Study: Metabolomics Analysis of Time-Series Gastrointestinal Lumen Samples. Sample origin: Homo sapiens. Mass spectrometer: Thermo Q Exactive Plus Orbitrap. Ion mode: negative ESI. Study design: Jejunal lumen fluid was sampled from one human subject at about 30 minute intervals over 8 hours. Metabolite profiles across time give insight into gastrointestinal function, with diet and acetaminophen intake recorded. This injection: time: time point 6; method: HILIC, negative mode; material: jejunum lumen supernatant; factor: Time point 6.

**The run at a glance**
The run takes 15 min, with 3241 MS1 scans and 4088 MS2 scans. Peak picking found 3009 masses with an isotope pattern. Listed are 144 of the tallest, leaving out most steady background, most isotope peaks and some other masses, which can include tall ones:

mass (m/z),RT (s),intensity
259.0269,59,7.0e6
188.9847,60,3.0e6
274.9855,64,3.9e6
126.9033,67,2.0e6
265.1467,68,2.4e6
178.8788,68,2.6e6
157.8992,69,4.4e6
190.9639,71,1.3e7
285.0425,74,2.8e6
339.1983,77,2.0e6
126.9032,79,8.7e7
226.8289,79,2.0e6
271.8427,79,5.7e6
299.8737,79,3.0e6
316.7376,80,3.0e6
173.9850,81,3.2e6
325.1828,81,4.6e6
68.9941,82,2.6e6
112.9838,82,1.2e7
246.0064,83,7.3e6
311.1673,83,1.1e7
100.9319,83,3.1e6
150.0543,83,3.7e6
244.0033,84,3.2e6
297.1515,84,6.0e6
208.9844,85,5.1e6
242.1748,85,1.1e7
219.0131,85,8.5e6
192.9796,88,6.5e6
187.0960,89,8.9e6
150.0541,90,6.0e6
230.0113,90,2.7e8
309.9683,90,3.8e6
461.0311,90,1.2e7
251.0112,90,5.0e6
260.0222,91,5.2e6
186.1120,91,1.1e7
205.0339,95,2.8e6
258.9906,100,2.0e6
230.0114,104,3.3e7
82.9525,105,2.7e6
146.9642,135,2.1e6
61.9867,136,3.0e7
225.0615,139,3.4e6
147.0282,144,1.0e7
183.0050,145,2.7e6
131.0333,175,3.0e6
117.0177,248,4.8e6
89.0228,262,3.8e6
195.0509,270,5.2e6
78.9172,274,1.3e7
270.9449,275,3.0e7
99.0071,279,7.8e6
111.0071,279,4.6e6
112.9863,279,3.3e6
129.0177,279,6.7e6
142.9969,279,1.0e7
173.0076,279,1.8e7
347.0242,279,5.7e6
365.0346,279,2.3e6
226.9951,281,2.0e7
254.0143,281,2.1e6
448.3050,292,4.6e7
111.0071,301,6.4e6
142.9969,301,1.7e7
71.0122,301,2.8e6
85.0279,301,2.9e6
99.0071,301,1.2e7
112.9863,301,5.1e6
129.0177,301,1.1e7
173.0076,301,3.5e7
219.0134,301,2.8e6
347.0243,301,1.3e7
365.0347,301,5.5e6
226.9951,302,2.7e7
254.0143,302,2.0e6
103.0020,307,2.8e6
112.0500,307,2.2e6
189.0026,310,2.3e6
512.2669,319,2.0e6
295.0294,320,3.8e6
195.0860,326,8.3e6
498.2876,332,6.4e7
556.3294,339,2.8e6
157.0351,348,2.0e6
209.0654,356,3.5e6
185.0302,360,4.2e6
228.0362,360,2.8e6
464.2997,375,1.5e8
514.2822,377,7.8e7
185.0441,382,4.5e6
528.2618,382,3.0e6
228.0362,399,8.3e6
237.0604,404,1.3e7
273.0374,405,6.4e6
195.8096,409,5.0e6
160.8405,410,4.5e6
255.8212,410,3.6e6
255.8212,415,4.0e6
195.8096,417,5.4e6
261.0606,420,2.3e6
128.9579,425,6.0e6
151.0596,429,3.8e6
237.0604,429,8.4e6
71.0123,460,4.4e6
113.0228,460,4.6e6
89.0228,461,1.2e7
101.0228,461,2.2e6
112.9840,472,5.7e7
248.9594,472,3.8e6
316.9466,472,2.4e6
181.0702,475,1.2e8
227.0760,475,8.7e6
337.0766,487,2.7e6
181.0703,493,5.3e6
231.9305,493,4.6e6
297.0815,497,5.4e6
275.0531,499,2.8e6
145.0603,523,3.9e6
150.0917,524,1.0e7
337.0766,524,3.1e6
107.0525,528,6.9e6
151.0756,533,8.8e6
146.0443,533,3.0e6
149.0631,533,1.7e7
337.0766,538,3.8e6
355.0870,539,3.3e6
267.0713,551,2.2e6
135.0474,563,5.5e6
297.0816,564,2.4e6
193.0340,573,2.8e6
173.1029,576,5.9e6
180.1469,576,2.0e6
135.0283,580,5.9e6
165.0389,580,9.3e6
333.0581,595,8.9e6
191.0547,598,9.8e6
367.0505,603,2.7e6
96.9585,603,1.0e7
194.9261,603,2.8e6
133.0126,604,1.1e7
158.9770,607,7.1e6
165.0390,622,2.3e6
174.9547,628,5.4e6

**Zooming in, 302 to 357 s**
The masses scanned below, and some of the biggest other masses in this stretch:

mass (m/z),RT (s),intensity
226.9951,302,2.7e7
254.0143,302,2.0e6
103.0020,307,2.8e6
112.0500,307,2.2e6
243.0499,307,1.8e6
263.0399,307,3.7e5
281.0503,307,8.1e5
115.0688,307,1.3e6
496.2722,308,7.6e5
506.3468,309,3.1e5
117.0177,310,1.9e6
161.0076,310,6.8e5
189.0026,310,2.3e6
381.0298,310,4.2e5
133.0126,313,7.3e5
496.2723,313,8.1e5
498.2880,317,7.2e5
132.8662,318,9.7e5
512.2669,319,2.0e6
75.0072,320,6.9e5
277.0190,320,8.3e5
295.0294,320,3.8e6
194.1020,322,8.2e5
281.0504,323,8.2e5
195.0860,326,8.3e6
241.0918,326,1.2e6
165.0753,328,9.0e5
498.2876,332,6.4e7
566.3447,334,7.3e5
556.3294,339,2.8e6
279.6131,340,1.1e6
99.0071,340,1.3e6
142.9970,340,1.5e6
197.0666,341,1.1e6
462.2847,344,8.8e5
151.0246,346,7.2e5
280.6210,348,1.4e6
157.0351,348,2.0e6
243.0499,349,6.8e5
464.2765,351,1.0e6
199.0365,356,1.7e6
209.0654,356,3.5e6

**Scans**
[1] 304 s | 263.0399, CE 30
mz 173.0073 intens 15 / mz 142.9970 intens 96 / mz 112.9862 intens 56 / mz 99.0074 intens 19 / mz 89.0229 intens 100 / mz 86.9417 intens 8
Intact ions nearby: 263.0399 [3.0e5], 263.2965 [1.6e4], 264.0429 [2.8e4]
Composition C9H11O9-; not identified further. Confidence 0.96.
Candidates for C9H12O9 [M-H]-, with the chance of each: CC(O)C(=O)OC(O)(CO)C1OC(=O)C(O)=C1O, p=0.07; CC(O)C(=O)OC1(CO)OC(=O)C(CO)OC1=O, p=0.07; none of these, p=0.86
Peaks: 89.0229 C3H5O3-; 99.0074 C4H3O3-; 112.9862 C4HO4-; 142.9970 C5H3O5-; 173.0073 C6H5O6- (loss of C3H6O3)

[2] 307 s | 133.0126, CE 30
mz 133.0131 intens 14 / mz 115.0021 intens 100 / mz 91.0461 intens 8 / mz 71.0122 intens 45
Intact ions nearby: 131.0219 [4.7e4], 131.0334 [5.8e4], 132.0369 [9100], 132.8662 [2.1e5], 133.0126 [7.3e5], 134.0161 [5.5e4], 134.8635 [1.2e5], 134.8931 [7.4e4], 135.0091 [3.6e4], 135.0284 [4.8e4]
Composition C4H5O5-; not identified further. Confidence 0.92.
Peaks: 71.0122 C3H3O2- (loss of CH2O3); 115.0021 C4H3O4- (loss of H2O); 133.0131 C4H5O5- (precursor)

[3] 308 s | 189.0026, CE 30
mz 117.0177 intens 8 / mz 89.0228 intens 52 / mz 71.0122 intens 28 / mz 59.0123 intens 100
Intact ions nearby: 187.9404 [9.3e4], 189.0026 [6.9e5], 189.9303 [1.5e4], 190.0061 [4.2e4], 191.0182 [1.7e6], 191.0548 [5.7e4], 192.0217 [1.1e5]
Composition C6H5O7-; not identified further. Another ion of the same compound would help confirm this. Confidence 0.98.
Peaks: 59.0123 C2H3O2-; 71.0122 C3H3O2-; 89.0228 C3H5O3- (loss of C3O4); 117.0177 C4H5O4- (loss of C2O3)

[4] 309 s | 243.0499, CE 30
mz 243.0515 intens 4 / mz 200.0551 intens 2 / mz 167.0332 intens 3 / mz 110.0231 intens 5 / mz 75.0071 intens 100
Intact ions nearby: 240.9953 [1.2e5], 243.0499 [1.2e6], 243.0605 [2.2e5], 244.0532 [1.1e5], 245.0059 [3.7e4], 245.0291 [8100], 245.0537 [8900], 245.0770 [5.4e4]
Fragments with one fitting formula: 75.0071 C2H3O3-. Formula candidates: C11H7N4O3- 0.62. Top candidate: [M-H]- of C11H8N4O3.

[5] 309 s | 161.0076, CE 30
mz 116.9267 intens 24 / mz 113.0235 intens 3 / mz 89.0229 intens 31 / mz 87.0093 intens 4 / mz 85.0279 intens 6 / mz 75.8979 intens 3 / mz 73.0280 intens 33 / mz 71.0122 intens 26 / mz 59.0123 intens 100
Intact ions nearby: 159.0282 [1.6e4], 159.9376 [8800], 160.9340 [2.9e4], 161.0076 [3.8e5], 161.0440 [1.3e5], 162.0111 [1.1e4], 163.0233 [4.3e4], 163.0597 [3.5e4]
Composition C5H5O6-; not identified further. Confidence 0.99.
Peaks: 59.0123 C2H3O2-; 71.0122 C3H3O2- (loss of C2H2O4); 73.0280 C3H5O2- (loss of C2O4); 89.0229 C3H5O3- (loss of C2O3)

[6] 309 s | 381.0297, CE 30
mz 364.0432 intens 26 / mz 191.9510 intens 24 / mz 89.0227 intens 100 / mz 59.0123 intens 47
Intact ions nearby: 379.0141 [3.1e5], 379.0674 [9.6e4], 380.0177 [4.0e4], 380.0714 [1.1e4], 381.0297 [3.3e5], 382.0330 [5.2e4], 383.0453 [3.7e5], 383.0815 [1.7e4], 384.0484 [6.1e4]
Tentatively 2,3-bis(1,2-dicarboxyethoxy)butanedioic acid, O=C(O)CC(OC(C(=O)O)C(OC(CC(=O)O)C(=O)O)C(=O)O)C(=O)O (C12H14O14, [M-H]-). Confidence 0.55.
Peaks: 59.0123 C2H3O2-; 89.0227 C3H5O3-

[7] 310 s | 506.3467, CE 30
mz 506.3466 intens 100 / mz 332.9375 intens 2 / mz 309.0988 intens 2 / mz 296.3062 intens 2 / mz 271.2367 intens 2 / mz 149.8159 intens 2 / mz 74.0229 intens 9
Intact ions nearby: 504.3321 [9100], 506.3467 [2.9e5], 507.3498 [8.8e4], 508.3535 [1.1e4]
Likely formula C29H49NO6 ([M-H]-, ion C29H48NO6-). Confidence 0.70. Likely class: Steroids and steroid derivatives. This scan alone may not settle the call.
Peaks: 74.0229 C2H4NO2-; 506.3466 C29H48NO6- (precursor)

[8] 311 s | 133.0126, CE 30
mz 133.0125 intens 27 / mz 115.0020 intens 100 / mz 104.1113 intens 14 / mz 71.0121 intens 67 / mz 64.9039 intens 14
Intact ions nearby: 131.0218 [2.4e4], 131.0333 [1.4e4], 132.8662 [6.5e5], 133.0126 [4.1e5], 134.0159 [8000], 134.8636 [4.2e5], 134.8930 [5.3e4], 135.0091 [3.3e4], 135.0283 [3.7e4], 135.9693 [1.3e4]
Composition C4H5O5-; not identified further. Confidence 0.92.
Peaks: 71.0121 C3H3O2- (loss of CH2O3); 115.0020 C4H3O4- (loss of H2O); 133.0125 C4H5O5- (precursor)

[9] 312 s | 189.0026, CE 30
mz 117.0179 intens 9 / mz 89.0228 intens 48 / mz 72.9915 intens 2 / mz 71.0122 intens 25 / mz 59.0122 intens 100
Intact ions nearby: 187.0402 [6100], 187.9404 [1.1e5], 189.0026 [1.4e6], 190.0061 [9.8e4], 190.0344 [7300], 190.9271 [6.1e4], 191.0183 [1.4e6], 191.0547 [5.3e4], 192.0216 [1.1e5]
Composition C6H5O7-; not identified further. Another ion of the same compound would help confirm this. Confidence 0.98.
Peaks: 59.0122 C2H3O2-; 71.0122 C3H3O2-; 89.0228 C3H5O3- (loss of C3O4); 117.0179 C4H5O4- (loss of C2O3)

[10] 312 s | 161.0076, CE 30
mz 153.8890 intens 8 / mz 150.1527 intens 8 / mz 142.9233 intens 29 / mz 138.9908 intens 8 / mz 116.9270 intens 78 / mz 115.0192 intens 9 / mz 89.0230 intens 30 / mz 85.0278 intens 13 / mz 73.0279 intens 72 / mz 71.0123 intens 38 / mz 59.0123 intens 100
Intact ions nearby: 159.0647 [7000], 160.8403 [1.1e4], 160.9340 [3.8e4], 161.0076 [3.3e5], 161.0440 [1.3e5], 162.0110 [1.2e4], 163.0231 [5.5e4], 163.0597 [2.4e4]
Composition C5H5O6-; not identified further. Confidence 0.99.
Peaks: 59.0123 C2H3O2-; 71.0123 C3H3O2- (loss of C2H2O4); 73.0279 C3H5O2- (loss of C2O4); 89.0230 C3H5O3- (loss of C2O3)

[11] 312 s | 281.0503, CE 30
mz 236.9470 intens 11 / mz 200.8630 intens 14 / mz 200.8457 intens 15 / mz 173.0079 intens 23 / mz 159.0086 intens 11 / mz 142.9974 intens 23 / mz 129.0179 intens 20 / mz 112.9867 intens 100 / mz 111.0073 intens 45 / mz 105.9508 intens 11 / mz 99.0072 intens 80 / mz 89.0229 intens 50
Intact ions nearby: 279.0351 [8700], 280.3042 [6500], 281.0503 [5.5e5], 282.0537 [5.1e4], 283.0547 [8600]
Tentative composition C9H13O10-. Confidence 0.69.
Candidates for C9H14O10 [M-H]-, with the chance of each: 2,3,5-trihydroxy-4-(2-hydroxypropanoyloxy)hexanedioic acid, CC(O)C(=O)OC(C(O)C(=O)O)C(O)C(O)C(=O)O, p=0.06; O=C(O)CC(O)(CC(=O)OC(O)C(O)CO)C(=O)O, p=0.04; O=C(O)C(C(=O)O)C1(O)OC(CO)C(O)C(O)C1O (in silico), p=0.03; none of these, p=0.87
Peaks: 89.0229 C3H5O3-; 99.0072 C4H3O3-; 111.0073 C5H3O3-; 112.9867 C4HO4-; 129.0179 C5H5O4-; 142.9974 C5H3O5-; 173.0079 C6H5O6-

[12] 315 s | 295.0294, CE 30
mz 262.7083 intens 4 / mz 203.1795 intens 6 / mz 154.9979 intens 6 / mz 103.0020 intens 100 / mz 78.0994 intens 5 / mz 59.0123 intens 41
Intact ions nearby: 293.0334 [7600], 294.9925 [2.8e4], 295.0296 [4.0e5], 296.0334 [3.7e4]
Tentative composition C9H11O11-. Another ion of the same compound would help confirm this. Confidence 0.69.
Peaks: 59.0123 C2H3O2-; 103.0020 C3H3O4-

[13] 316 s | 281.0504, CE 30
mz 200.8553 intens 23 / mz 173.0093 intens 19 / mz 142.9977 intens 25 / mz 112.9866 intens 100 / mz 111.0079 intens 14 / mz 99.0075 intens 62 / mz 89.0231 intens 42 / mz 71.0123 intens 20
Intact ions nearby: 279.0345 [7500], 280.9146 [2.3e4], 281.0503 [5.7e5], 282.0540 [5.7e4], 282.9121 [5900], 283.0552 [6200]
Tentative composition C9H13O10-. Confidence 0.69.
Candidates for C9H14O10 [M-H]-, with the chance of each: 2,3,5-trihydroxy-4-(2-hydroxypropanoyloxy)hexanedioic acid, CC(O)C(=O)OC(C(O)C(=O)O)C(O)C(O)C(=O)O, p=0.06; O=C(O)CC(O)(CC(=O)OC(O)C(O)CO)C(=O)O, p=0.04; O=C(O)C(C(=O)O)C1(O)OC(CO)C(O)C(O)C1O (in silico), p=0.03; none of these, p=0.87
Peaks: 71.0123 C3H3O2-; 89.0231 C3H5O3-; 99.0075 C4H3O3-; 111.0079 C5H3O3-; 112.9866 C4HO4-; 142.9977 C5H3O5-

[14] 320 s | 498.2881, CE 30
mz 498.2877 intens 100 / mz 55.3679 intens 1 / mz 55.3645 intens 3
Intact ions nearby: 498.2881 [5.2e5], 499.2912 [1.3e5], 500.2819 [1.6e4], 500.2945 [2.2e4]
Tentative composition C26H44NO6S-. This scan alone may not settle the call.

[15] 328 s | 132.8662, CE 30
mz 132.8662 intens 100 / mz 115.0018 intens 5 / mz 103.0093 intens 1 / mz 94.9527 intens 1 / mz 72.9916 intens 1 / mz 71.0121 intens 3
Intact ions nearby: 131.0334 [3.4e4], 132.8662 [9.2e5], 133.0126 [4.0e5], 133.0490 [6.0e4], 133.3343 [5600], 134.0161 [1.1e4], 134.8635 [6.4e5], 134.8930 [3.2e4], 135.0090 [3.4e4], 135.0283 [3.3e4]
Unknown.

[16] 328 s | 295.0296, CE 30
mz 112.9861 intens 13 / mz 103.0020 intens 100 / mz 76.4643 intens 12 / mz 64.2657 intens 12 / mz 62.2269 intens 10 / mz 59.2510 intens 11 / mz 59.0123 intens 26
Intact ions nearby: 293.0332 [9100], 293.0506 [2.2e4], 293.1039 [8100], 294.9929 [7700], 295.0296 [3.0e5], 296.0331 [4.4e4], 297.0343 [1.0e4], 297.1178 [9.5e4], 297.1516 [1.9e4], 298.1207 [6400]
Likely formula C9H12O11 ([M-H]-, ion C9H11O11-). This scan alone may not settle the call. Confidence 0.76.
Peaks: 59.0123 C2H3O2-; 103.0020 C3H3O4-; 112.9861 C4HO4-

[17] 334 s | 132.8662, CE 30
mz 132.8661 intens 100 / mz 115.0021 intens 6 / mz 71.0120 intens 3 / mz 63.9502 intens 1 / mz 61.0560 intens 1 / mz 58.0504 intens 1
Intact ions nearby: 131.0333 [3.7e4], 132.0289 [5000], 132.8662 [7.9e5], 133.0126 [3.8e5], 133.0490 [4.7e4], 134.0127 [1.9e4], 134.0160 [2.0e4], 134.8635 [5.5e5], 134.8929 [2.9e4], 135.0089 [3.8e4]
Unassigned.

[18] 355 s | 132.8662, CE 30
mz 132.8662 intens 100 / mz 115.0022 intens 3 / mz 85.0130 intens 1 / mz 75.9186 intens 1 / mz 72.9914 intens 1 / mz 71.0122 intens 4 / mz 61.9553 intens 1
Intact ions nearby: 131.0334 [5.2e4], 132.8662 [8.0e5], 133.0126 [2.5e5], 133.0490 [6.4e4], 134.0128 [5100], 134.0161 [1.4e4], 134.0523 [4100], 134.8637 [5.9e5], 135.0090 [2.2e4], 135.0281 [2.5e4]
Unassigned.

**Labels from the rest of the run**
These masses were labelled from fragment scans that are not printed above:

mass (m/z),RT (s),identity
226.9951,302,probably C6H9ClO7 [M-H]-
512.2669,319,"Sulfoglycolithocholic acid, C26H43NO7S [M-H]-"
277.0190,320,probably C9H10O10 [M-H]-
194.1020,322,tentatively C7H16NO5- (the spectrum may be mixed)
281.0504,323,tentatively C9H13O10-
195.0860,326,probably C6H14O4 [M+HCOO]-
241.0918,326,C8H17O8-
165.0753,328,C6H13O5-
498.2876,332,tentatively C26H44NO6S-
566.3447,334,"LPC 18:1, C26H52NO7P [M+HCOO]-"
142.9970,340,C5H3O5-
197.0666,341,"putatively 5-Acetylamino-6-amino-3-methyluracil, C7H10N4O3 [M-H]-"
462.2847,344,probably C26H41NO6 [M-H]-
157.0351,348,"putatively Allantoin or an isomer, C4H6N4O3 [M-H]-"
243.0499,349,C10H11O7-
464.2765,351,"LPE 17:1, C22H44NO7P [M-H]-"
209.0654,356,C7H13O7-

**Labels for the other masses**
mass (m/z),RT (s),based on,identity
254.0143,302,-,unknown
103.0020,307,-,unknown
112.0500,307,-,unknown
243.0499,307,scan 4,unknown
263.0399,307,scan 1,C9H11O9-
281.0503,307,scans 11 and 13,tentatively C9H13O10-
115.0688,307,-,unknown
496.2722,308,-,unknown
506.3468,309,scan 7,probably C29H49NO6 [M-H]-
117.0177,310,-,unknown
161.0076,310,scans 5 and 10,C5H5O6-
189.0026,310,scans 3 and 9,probably C6H5O7-
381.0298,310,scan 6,"tentatively 2,3-bis(1,2-dicarboxyethoxy)butanedioic acid, C12H14O14 [M-H]-"
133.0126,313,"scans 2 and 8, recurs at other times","C4H5O5- (perhaps background, or a peak's tail)"
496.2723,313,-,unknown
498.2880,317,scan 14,tentatively C26H44NO6S-
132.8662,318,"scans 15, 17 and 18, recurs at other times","unknown (perhaps background, or a peak's tail)"
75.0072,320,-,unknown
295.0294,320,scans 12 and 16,probably C9H12O11 [M-H]-
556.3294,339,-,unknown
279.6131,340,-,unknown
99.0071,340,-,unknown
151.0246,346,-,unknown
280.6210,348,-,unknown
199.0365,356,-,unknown